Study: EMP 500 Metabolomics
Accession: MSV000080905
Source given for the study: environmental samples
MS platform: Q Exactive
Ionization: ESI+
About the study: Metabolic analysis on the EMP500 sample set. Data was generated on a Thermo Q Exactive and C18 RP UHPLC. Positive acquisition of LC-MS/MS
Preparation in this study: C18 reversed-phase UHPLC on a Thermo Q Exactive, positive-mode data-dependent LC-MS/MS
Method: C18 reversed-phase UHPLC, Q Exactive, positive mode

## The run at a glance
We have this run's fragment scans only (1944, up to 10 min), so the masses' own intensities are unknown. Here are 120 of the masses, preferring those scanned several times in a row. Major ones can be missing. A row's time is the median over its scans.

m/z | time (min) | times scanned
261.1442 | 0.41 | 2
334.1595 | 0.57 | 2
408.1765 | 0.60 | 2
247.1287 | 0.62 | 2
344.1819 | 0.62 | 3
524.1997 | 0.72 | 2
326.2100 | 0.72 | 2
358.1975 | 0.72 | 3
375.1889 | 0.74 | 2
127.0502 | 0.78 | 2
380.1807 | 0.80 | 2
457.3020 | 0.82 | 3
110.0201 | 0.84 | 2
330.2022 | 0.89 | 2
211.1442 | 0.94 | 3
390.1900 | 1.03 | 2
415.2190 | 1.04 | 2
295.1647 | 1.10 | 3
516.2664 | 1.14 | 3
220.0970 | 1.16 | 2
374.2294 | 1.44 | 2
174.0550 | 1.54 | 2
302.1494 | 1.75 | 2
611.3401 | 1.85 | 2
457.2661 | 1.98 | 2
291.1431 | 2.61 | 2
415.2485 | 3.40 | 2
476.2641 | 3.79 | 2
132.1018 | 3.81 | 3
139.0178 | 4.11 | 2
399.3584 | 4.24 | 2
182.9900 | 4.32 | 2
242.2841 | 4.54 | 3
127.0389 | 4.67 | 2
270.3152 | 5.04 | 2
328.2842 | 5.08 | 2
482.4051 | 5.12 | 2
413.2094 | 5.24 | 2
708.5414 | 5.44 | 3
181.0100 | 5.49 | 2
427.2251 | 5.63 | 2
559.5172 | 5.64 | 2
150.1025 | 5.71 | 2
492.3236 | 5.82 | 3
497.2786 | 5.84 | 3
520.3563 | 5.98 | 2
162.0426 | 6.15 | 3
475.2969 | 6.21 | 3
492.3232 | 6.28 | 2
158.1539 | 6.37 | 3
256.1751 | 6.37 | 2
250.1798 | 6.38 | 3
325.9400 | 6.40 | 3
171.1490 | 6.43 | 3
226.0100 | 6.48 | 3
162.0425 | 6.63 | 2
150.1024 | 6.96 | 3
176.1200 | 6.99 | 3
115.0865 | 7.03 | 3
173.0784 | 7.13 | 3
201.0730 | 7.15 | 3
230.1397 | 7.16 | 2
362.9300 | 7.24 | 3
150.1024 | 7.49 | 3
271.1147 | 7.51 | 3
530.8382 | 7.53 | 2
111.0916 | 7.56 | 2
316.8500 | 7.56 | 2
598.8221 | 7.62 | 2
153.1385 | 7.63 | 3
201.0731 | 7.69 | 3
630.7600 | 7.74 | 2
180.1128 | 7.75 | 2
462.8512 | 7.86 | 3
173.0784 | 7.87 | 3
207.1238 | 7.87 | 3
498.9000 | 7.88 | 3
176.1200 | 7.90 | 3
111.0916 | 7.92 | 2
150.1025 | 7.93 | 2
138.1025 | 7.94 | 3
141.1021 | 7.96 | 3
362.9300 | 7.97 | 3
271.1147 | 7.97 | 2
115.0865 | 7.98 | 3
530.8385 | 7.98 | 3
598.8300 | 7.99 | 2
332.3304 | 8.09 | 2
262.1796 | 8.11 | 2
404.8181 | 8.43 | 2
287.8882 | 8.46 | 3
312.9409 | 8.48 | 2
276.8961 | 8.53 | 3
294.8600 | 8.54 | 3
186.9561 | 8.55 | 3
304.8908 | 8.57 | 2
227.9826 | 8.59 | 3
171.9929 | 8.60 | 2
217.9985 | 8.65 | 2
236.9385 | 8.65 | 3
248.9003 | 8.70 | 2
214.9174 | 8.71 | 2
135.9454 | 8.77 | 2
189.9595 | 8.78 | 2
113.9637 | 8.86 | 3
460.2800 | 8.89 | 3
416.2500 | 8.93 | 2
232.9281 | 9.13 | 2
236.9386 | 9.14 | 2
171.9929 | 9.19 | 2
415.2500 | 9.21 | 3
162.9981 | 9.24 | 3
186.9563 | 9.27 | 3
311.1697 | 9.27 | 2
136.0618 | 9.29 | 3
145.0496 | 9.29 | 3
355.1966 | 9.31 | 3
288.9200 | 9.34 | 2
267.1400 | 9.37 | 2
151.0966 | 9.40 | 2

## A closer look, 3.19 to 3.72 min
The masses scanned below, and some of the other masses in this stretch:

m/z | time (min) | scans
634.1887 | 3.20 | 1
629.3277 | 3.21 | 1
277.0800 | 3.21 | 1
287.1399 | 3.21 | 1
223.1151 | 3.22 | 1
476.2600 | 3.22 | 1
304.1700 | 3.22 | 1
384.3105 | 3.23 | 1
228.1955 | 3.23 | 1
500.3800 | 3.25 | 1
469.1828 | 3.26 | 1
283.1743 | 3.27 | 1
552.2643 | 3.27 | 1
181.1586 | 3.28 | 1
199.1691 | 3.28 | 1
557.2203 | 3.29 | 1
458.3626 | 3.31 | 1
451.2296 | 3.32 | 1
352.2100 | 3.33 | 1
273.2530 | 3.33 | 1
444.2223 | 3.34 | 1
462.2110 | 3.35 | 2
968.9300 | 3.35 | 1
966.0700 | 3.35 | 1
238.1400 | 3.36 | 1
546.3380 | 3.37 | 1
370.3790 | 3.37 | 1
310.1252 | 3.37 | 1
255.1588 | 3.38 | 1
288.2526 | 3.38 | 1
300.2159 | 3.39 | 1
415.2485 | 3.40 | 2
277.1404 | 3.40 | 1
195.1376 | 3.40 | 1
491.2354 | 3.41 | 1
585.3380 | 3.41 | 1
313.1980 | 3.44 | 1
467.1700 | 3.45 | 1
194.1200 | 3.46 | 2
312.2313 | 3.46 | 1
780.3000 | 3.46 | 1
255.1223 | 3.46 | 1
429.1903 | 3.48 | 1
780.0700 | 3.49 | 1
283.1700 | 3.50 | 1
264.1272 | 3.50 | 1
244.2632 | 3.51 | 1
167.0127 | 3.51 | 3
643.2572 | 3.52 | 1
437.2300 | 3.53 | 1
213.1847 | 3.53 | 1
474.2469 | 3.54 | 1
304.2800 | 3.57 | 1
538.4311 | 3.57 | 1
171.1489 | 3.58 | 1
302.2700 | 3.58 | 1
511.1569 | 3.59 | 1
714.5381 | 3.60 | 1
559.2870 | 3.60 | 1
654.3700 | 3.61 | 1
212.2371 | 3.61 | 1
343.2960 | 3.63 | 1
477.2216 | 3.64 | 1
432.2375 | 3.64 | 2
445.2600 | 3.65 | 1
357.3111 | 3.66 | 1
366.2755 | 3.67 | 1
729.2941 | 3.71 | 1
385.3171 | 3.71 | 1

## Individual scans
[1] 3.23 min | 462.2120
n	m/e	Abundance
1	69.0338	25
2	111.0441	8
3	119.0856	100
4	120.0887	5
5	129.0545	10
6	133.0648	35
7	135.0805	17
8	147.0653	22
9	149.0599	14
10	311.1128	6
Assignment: Ion C24H32NO8+, likely [M+NH4]+ of C24H28O8; structure open. (p = 0.99).
Peaks: 69.0338 C4H5O+; 111.0441 C6H7O2+; 119.0856 C9H11+; 129.0545 C6H9O3+; 133.0648 C9H9O+; 135.0805 C9H11O+; 147.0653 C6H11O4+; 149.0599 C9H9O2+; 311.1128 C15H19O7+

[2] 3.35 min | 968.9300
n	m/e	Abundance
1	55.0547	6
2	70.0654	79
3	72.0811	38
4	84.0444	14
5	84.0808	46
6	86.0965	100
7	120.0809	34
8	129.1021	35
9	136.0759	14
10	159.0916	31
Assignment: Low-mass fragments fit 159.0916 C10H11N2+, 136.0759 C8H10NO+, 120.0809 C8H10N+, 86.0965 C5H12N+, 84.0808 C5H10N+, 84.0444 C4H6NO+, 72.0811 C4H10N+, 70.0654 C4H8N+, 55.0547 C4H7+. Often a marker: 159.0916 (tryptophan immonium), 120.0809 (phenylalanine immonium), 86.0965 (leucine or isoleucine immonium); isomers are possible.

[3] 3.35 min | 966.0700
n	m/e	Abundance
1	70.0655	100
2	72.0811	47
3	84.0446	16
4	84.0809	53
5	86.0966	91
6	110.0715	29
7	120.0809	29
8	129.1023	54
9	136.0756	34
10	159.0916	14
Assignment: Low-mass fragments fit 159.0916 C10H11N2+, 136.0756 C8H10NO+, 129.1023 C6H13N2O+, 120.0809 C8H10N+, 110.0715 C5H8N3+, 86.0966 C5H12N+, 84.0809 C5H10N+, 84.0446 C4H6NO+, 72.0811 C4H10N+, 70.0655 C4H8N+. Often a marker: 136.0756 (tyrosine immonium), 120.0809 (phenylalanine immonium), 110.0715 (histidine immonium); isomers are possible.

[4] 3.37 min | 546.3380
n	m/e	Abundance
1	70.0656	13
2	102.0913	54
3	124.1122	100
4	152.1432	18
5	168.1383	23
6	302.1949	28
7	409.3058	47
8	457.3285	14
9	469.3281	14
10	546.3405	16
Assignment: Low-mass fragments fit 168.1383 C10H18NO+, 152.1432 C10H18N+, 124.1122 C8H14N+, 102.0913 C5H12NO+, 70.0656 C4H8N+. Formula candidates: C26H48N3O9+ 0.15.

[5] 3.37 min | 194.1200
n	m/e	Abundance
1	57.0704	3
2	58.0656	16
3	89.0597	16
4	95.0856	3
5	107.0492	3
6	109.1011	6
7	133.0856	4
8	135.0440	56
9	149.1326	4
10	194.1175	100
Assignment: Ion C11H16NO2+, likely [M+H]+ of C11H15NO2; structure open. (p = 0.81).
Structure candidates for C11H15NO2 [M+H]+, most likely first: Butyl 4-aminobenzoate, CCCCOC(=O)c1ccc(N)cc1 0.20; pentyl pyridine-4-carboxylate, CCCCCOC(=O)c1ccncc1 0.04; none of these 0.76
Peaks: 57.0704 C4H9+; 58.0656 C3H8N+; 95.0856 C7H11+ loss of C4H5NO2; 107.0492 C7H7O+ loss of C4H9NO; 109.1011 C8H13+ loss of C3H3NO2; 135.0440 C8H7O2+ loss of C3H9N; 194.1175 C11H16NO2+ precursor

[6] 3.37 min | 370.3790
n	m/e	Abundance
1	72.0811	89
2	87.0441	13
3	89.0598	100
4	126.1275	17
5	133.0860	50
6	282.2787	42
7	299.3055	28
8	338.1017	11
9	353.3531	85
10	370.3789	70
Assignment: Losses from the precursor: NH3 to 353.3531. Low-mass fragments fit 133.0860 C6H13O3+, 126.1275 C8H16N+, 89.0598 C4H9O2+, 87.0441 C4H7O2+, 72.0811 C4H10N+. Often a marker: 133.0860 (polyethylene glycol unit), 89.0598 (polyethylene glycol unit); isomers are possible.

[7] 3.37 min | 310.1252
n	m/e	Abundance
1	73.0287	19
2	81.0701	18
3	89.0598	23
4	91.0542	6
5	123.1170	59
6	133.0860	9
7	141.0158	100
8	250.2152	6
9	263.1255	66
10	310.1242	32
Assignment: Tentative composition C13H21NNaO6+. (p = 0.62).
Peaks: 73.0287 C3H5O2+; 81.0701 C6H9+; 89.0598 C4H9O2+; 91.0542 C7H7+; 123.1170 C9H15+; 133.0860 C6H13O3+; 141.0158 C4H6NaO4+; 310.1242 C13H21NNaO6+ precursor

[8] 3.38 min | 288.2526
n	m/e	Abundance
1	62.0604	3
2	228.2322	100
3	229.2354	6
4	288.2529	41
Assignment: Composition C16H34NO3+; not identified further. (p = 0.99).
Peaks: 228.2322 C14H30NO+ loss of C2H4O2; 288.2529 C16H34NO3+ precursor

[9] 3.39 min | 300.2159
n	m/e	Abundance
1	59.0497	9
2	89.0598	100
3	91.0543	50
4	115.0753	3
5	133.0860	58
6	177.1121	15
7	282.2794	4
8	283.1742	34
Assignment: Tentative composition C16H30NO4+. This scan alone may not settle the call. (p = 0.76).
Peaks: 59.0497 C3H7O+; 91.0543 C7H7+

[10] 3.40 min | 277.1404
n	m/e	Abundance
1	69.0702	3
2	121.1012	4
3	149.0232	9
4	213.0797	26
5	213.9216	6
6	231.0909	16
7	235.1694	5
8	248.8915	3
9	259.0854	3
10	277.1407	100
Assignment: Tentative composition C14H22NaO4+. This scan alone may not settle the call.

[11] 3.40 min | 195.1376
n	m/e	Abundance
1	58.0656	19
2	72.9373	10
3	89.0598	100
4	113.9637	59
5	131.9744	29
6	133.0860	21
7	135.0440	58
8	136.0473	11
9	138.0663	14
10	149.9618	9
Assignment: Ion C12H19O2+, likely [M+H]+ of C12H18O2; structure open.

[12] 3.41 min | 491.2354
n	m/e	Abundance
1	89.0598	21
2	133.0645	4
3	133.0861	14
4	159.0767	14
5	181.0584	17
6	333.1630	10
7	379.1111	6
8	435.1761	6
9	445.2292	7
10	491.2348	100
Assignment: Tentative composition C23H36N2NaO8+. This scan alone may not settle the call. (p = 0.72).
Peaks: 89.0598 C4H9O2+; 133.0645 C9H9O+; 133.0861 C6H13O3+; 159.0767 C6H11N2O3+; 181.0584 C6H10N2NaO3+; 333.1630 C12H26N2NaO7+; 379.1111 C15H20N2NaO8+; 435.1761 C19H28N2NaO8+ loss of C4H8; 445.2292 C22H34N2NaO6+ loss of CH2O2; 491.2348 C23H36N2NaO8+ precursor

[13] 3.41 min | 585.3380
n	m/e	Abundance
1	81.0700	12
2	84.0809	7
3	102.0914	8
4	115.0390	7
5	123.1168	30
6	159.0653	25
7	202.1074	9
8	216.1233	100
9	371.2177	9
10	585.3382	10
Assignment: Tentative composition C29H49N2O10+. (p = 0.58).
Peaks: 81.0700 C6H9+; 84.0809 C5H10N+; 102.0914 C5H12NO+; 115.0390 C5H7O3+; 123.1168 C9H15+; 159.0653 C7H11O4+; 202.1074 C9H16NO4+; 216.1233 C10H18NO4+; 371.2177 C18H31N2O6+; 585.3382 C29H49N2O10+ precursor

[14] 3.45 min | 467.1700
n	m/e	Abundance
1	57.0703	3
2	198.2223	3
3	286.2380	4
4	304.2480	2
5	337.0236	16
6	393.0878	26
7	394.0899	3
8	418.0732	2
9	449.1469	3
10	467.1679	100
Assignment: Tentative composition C24H28NaO8+. Another ion of the same compound would help confirm this.

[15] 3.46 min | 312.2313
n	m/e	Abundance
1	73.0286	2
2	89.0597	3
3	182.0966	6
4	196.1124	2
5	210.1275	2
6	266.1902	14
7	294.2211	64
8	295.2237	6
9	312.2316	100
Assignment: Tentative composition C21H30NO+. (p = 0.70).
Peaks: 182.0966 C13H12N+; 266.1902 C19H24N+ loss of C2H6O; 294.2211 C21H28N+ loss of H2O; 312.2316 C21H30NO+ precursor

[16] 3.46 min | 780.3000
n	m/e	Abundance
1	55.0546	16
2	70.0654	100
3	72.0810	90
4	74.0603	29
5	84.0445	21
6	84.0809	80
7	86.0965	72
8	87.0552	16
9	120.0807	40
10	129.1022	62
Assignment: Low-mass fragments fit 129.1022 C6H13N2O+, 120.0807 C8H10N+, 87.0552 C3H7N2O+, 86.0965 C5H12N+, 84.0809 C5H10N+, 84.0445 C4H6NO+, 74.0603 C3H8NO+, 72.0810 C4H10N+, 70.0654 C4H8N+, 55.0546 C4H7+. Often a marker: 120.0807 (phenylalanine immonium), 86.0965 (leucine or isoleucine immonium), 84.0809 (lysine or pipecolate immonium); isomers are possible.

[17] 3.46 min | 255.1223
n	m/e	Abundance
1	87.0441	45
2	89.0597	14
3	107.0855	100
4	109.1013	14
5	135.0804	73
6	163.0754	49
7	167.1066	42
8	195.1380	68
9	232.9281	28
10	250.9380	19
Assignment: Tentative composition C13H19O5+. (p = 0.80).
Peaks: 87.0441 C4H7O2+; 89.0597 C4H9O2+; 107.0855 C8H11+; 109.1013 C8H13+; 135.0804 C9H11O+; 163.0754 C10H11O2+ loss of C3H8O3; 167.1066 C10H15O2+ loss of C3H4O3

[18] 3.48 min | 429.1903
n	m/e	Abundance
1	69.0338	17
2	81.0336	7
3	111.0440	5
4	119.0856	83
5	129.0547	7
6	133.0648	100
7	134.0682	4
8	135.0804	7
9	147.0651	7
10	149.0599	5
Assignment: Composition C24H29O7+; not identified further. (p = 0.94).
Peaks: 69.0338 C4H5O+; 81.0336 C5H5O+; 111.0440 C6H7O2+; 119.0856 C9H11+; 129.0547 C6H9O3+; 133.0648 C9H9O+; 135.0804 C9H11O+; 147.0651 C6H11O4+; 149.0599 C9H9O2+

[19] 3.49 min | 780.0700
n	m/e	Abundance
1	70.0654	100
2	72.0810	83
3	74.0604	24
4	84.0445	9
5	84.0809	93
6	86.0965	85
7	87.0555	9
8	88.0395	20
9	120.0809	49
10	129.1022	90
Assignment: Low-mass fragments fit 129.1022 C6H13N2O+, 120.0809 C8H10N+, 88.0395 C3H6NO2+, 87.0555 C3H7N2O+, 86.0965 C5H12N+, 84.0809 C5H10N+, 84.0445 C4H6NO+, 74.0604 C3H8NO+, 72.0810 C4H10N+, 70.0654 C4H8N+. Often a marker: 120.0809 (phenylalanine immonium), 86.0965 (leucine or isoleucine immonium), 84.0809 (lysine or pipecolate immonium); isomers are possible.

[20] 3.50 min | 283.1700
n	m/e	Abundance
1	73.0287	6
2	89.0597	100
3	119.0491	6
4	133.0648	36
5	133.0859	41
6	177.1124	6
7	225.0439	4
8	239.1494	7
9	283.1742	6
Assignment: Low-mass fragments fit 133.0859 C6H13O3+, 89.0597 C4H9O2+, 73.0287 C3H5O2+. Often a marker: 133.0859 (polyethylene glycol unit), 89.0597 (polyethylene glycol unit); isomers are possible.

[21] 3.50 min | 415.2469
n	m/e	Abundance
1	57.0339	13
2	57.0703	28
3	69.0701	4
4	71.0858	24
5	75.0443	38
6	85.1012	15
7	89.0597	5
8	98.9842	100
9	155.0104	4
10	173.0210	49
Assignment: Tentatively the lipid LPG O-12:0 (C18H39O8P, [M+H]+). (p = 0.67).
Peaks: 57.0339 C3H5O+; 57.0703 C4H9+; 69.0701 C5H9+; 71.0858 C5H11+; 75.0443 C3H7O2+; 85.1012 C6H13+; 89.0597 C4H9O2+; 98.9842 H4O4P+; 155.0104 C3H8O5P+; 173.0210 C3H10O6P+

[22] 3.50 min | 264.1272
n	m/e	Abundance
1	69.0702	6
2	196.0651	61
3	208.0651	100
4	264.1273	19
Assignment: Tentatively CSc1nc(NCC=C(C)C)c2ncn(C)c2n1 or a related isomer (C12H17N5S, [M+H]+). (p = 0.51). Class: Imidazopyrimidines.
Structure candidates for C12H17N5S [M+H]+, most likely first: CSc1nc(NCC=C(C)C)c2ncn(C)c2n1 0.47; CSc1nc(NCC=C(C)C)c2c(ncn2C)n1 0.09; CSc1nc(NCC=C(C)C)c2n[nH]c(C)c2n1 0.03; none of these 0.41
Peaks: 69.0702 C5H9+; 196.0651 C7H10N5S+ loss of C5H8; 208.0651 C8H10N5S+ loss of C4H8; 264.1273 C12H18N5S+ precursor

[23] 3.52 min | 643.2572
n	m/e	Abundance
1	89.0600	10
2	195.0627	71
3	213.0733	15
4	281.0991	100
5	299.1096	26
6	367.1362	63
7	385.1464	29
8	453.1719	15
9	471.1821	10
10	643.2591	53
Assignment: Likely CC(O)CC(=O)OC(C)CC(=O)OC(C)CC(=O)OC(C)CC(=O)OC(C)CC(=O)OC(C)CC(=O)OC(C)CC(=O)O (C28H44O15, [M+Na]+). (p = 0.78). Class: Carboxylic acids and derivatives.
Structure candidates for C28H44O15 [M+Na]+, most likely first: CC(O)CC(=O)OC(C)CC(=O)OC(C)CC(=O)OC(C)CC(=O)OC(C)CC(=O)OC(C)CC(=O)OC(C)CC(=O)O 0.78; none of these 0.22
Peaks: 89.0600 C4H9O2+; 195.0627 C8H12NaO4+; 213.0733 C8H14NaO5+; 281.0991 C12H18NaO6+; 299.1096 C12H20NaO7+; 367.1362 C16H24NaO8+; 385.1464 C16H26NaO9+; 453.1719 C20H30NaO10+; 471.1821 C20H32NaO11+; 643.2591 C28H44NaO15+ precursor

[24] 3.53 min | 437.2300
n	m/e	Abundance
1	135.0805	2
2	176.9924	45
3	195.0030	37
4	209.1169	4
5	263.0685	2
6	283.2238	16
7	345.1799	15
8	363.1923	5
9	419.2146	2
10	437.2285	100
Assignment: Composition C25H34NaO5+; not identified further. Another ion of the same compound would help confirm this.

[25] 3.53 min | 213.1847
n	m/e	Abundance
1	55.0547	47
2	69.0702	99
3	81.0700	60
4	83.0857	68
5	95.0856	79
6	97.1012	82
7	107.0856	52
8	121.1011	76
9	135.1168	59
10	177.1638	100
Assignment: Composition C13H25O2+; not identified further. (p = 1.00).
Structure candidates, most likely first: 13-Hydroxytridecanoic acid, O=C(O)CCCCCCCCCCCCO as [M+H-H2O]+ 0.04; delta-Tridecalactone, CCCCCCCCC1CCCC(=O)O1 as [M+H]+ 0.04; 8-hydroxytridecanoic acid, CCCCCC(O)CCCCCCC(=O)O as [M+H-H2O]+ 0.03; none of these 0.89
Peaks: 55.0547 C4H7+; 69.0702 C5H9+; 81.0700 C6H9+; 83.0857 C6H11+; 95.0856 C7H11+; 97.1012 C7H13+; 107.0856 C8H11+; 135.1168 C10H15+; 177.1638 C13H21+ loss of 2 H2O

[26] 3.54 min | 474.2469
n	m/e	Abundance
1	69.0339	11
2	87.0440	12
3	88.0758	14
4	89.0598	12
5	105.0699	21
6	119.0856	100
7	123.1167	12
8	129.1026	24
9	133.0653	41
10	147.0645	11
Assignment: Low-mass fragments fit 129.1026 C6H13N2O+, 123.1167 C9H15+, 119.0856 C9H11+, 105.0699 C8H9+, 89.0598 C4H9O2+, 88.0758 C4H10NO+, 87.0440 C4H7O2+, 69.0339 C4H5O+.

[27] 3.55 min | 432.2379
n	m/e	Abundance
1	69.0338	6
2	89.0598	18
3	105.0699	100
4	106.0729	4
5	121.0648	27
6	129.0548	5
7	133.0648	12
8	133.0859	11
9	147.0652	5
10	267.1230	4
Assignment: Ion C24H34NO6+, likely [M+NH4]+ of C24H30O6; structure open. (p = 0.73).
Structure candidates for C24H30O6 [M+NH4]+, most likely first: Cc1ccc(C2OC3COC(c4ccc(C(C)C)cc4)OC3C(C(O)CO)O2)cc1 (in silico) 0.11; none of these 0.89
Peaks: 69.0338 C4H5O+; 105.0699 C8H9+; 121.0648 C8H9O+; 129.0548 C6H9O3+; 133.0648 C9H9O+; 147.0652 C6H11O4+

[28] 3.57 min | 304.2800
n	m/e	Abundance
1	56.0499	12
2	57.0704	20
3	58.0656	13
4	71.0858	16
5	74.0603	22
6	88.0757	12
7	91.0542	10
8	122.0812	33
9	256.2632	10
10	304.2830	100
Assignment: Low-mass fragments fit 91.0542 C7H7+, 88.0757 C4H10NO+, 74.0603 C3H8NO+, 71.0858 C5H11+, 58.0656 C3H8N+, 57.0704 C4H9+, 56.0499 C3H6N+. Often a marker: 91.0542 (benzyl or tropylium); isomers are possible.

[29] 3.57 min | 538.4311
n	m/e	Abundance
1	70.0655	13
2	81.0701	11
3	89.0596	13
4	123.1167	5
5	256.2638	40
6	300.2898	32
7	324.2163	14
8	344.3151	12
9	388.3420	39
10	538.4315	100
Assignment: Tentatively CCCCCCCCCCCCN(CCOCCOCCOCCO)CCOCCOCCOCCO or a related isomer (C28H59NO8, [M+H]+). (p = 0.69).
Peaks: 70.0655 C4H8N+; 81.0701 C6H9+; 123.1167 C9H15+; 256.2638 C16H34NO+; 300.2898 C18H38NO2+; 344.3151 C20H42NO3+; 388.3420 C22H46NO4+; 538.4315 C28H60NO8+ precursor

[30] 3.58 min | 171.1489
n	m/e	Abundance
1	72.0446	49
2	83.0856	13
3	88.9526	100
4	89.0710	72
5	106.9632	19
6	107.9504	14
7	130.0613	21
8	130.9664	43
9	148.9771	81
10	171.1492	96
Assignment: Ion C9H19N2O+, likely [M+H]+ of C9H18N2O; structure open. Some main peaks are unassigned, so the spectrum may be mixed.

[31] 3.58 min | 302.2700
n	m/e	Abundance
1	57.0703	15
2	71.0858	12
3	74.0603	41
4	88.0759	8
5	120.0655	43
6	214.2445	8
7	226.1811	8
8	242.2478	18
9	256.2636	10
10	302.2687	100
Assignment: Ion C17H36NO3+, likely [M+H]+ of C17H35NO3; structure open. (p = 0.95). Class: Carboxylic acids and derivatives.
Peaks: 57.0703 C4H9+; 71.0858 C5H11+; 74.0603 C3H8NO+; 88.0759 C4H10NO+; 120.0655 C4H10NO3+; 242.2478 C15H32NO+ loss of C2H4O2; 256.2636 C16H34NO+ loss of CH2O2; 302.2687 C17H36NO3+ precursor

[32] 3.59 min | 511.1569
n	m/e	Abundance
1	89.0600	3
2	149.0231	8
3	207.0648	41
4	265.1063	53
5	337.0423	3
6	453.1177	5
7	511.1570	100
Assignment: Ion C25H28NaO10+, likely [M+Na]+ of C25H28O10; structure open. (p = 0.95).
Structure candidates for C25H28O10 [M+Na]+, most likely first: CC(O)COC(=O)c1ccc(C(=O)OCC(C)OC(=O)c2ccc(C(=O)OCC(C)O)cc2)cc1 0.25; CC(O)COC(=O)c1ccccc1C(=O)OCC(C)OC(=O)c1ccccc1C(=O)OCC(C)O (in silico) 0.06; none of these 0.69
Peaks: 89.0600 C4H9O2+; 149.0231 C8H5O3+; 207.0648 C11H11O4+; 265.1063 C14H17O5+; 511.1570 C25H28NaO10+ precursor

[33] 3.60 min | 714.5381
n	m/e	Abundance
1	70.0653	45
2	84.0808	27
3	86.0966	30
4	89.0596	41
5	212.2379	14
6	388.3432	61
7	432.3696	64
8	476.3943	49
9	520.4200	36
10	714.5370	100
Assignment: Tentative composition C36H76NO12+. (p = 0.61).
Structure candidates for C36H75NO12 [M+H]+, most likely first: CCCCCCCCCCCCN(CCOCCOCCOCCOCCOCCO)CCOCCOCCOCCOCCOCCO (in silico) 0.16; none of these 0.84
Peaks: 70.0653 C4H8N+; 84.0808 C5H10N+; 86.0966 C5H12N+; 89.0596 C4H9O2+; 212.2379 C14H30N+; 388.3432 C22H46NO4+; 432.3696 C24H50NO5+; 476.3943 C26H54NO6+; 520.4200 C28H58NO7+; 714.5370 C36H76NO12+ precursor

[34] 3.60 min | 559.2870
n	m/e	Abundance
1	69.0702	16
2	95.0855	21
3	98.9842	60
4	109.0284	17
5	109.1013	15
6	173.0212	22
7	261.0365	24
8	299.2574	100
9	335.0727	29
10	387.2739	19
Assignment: Tentatively the lipid LPI 15:0 (C24H47O12P, [M+H]+). (p = 0.60).
Peaks: 69.0702 C5H9+; 95.0855 C7H11+; 98.9842 H4O4P+; 109.0284 C6H5O2+; 109.1013 C8H13+; 173.0212 C3H10O6P+; 261.0365 C6H14O9P+; 299.2574 C18H35O3+; 335.0727 C9H20O11P+; 387.2739 C21H39O6+

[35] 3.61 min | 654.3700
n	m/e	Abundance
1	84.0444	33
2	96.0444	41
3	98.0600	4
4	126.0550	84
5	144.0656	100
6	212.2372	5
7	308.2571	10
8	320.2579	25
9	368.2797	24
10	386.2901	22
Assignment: Formula candidates: C30H56NO14+ 0.74. Assuming C30H56NO14+: peaks explained: 386.2901 C21H40NO5+, 368.2797 C21H38NO4+, 320.2579 C20H34NO2+, 308.2571 C19H34NO2+, 212.2372 C14H30N+.

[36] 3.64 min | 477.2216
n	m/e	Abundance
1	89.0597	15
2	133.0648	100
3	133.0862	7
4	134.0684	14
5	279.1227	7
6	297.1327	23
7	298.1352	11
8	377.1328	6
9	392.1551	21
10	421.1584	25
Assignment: Losses from the precursor: C4H8 to 421.1584. Low-mass fragments fit 133.0862 C6H13O3+, 89.0597 C4H9O2+.

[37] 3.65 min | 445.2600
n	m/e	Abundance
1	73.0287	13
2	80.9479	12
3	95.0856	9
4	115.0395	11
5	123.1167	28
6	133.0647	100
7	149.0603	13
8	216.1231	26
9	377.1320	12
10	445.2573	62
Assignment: Low-mass fragments fit 123.1167 C9H15+, 115.0395 C5H7O3+, 95.0856 C7H11+, 73.0287 C3H5O2+.

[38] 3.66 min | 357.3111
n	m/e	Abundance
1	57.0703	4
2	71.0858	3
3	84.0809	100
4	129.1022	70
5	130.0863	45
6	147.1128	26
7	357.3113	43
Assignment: Ion C20H41N2O3+, likely [M+H]+ of C20H40N2O3; structure open. (p = 0.97). Class: Carboxylic acids and derivatives.
Structure candidates for C20H40N2O3 [M+H]+, most likely first: N6-myristoyl lysine, CCCCCCCCCCCCCC(=O)NCCCCC(N)C(=O)O 0.13; Lys-C14:0, CCCCCCCCCCCCCC(=O)NC(CCCCN)C(=O)O 0.13; none of these 0.74
Peaks: 84.0809 C5H10N+; 129.1022 C6H13N2O+; 130.0863 C6H12NO2+; 147.1128 C6H15N2O2+; 357.3113 C20H41N2O3+ precursor

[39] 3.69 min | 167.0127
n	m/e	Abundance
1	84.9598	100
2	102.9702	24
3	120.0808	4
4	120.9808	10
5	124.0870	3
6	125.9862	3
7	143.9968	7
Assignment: Reads as inorganic or metal-containing ion. (p = 0.80)

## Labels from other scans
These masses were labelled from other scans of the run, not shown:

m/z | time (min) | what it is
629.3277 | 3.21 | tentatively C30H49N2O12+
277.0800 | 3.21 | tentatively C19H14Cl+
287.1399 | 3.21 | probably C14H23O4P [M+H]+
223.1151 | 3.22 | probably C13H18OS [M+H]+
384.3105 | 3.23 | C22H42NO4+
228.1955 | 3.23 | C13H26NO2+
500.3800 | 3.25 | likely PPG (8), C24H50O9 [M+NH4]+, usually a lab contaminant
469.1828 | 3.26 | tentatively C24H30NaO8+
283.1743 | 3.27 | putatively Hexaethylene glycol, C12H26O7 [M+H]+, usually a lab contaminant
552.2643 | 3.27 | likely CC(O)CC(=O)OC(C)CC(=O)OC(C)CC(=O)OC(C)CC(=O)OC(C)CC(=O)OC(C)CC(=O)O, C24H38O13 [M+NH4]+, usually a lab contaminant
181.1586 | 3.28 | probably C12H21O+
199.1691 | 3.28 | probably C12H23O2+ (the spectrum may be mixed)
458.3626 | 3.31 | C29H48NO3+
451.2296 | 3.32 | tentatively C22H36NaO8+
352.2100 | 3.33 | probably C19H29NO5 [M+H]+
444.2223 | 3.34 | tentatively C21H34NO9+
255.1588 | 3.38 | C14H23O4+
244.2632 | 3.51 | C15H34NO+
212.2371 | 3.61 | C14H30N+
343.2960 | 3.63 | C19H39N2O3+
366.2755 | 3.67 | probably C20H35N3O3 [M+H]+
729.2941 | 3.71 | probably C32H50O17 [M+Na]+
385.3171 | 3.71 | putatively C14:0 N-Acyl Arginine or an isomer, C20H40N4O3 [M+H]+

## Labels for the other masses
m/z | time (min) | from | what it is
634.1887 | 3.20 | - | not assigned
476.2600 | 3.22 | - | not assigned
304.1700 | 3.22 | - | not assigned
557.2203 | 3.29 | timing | probably [M+Na]+ of the molecule that gives 552.2643 (C24H38O13), usually a lab contaminant
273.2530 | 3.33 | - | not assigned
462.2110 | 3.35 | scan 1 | probably C24H28O8 [M+NH4]+
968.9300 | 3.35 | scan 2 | not assigned
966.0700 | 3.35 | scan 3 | not assigned
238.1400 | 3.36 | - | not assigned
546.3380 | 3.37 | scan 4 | not assigned
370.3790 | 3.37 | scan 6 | not assigned
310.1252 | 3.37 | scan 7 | tentatively C13H21NNaO6+
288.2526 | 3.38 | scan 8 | C16H34NO3+
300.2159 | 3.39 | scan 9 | tentatively C16H30NO4+
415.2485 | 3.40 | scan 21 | tentatively LPG O-12:0, C18H39O8P [M+H]+
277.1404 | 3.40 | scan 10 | tentatively C14H22NaO4+
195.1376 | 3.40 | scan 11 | probably C12H18O2 [M+H]+
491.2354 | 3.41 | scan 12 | tentatively C23H36N2NaO8+
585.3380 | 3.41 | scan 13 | tentatively C29H49N2O10+
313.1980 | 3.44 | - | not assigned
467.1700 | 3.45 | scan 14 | tentatively C24H28NaO8+
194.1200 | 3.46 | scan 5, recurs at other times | probably C11H15NO2 [M+H]+ (perhaps background, or a peak's tail)
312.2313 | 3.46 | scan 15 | tentatively C21H30NO+
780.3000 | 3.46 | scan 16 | not assigned
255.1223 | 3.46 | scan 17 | tentatively C13H19O5+
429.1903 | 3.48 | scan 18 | C24H29O7+
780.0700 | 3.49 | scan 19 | not assigned
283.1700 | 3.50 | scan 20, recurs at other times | not assigned (perhaps background, or a peak's tail)
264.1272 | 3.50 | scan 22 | tentatively CSc1nc(NCC=C(C)C)c2ncn(C)c2n1 or an isomer, C12H17N5S [M+H]+
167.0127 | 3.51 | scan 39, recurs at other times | probably an inorganic or metal-containing ion (perhaps background, or a peak's tail)
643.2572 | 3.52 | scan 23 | likely CC(O)CC(=O)OC(C)CC(=O)OC(C)CC(=O)OC(C)CC(=O)OC(C)CC(=O)OC(C)CC(=O)OC(C)CC(=O)O, C28H44O15 [M+Na]+, usually a lab contaminant
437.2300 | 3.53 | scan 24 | probably C25H34NaO5+
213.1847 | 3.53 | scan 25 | C13H25O2+
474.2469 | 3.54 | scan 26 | not assigned
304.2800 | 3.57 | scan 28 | not assigned
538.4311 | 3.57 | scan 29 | tentatively CCCCCCCCCCCCN(CCOCCOCCOCCO)CCOCCOCCOCCO or an isomer, C28H59NO8 [M+H]+, usually a lab contaminant
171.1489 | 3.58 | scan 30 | probably C9H18N2O [M+H]+ (the spectrum may be mixed)
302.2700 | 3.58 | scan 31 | probably C17H35NO3 [M+H]+
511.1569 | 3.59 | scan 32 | probably C25H28O10 [M+Na]+
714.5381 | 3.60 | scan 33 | tentatively C36H76NO12+
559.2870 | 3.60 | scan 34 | tentatively LPI 15:0, C24H47O12P [M+H]+
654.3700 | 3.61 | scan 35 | not assigned
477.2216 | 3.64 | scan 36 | not assigned
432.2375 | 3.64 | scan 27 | probably C24H30O6 [M+NH4]+
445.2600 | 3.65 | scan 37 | not assigned
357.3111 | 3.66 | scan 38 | probably C20H40N2O3 [M+H]+

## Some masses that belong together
- At 3.27 min, 2 masses probably come from one molecule, likely CC(O)CC(=O)OC(C)CC(=O)OC(C)CC(=O)OC(C)CC(=O)OC(C)CC(=O)OC(C)CC(=O)O (C24H38O13), usually a lab contaminant: 552.2643 [M+NH4]+ and 557.2203 [M+Na]+.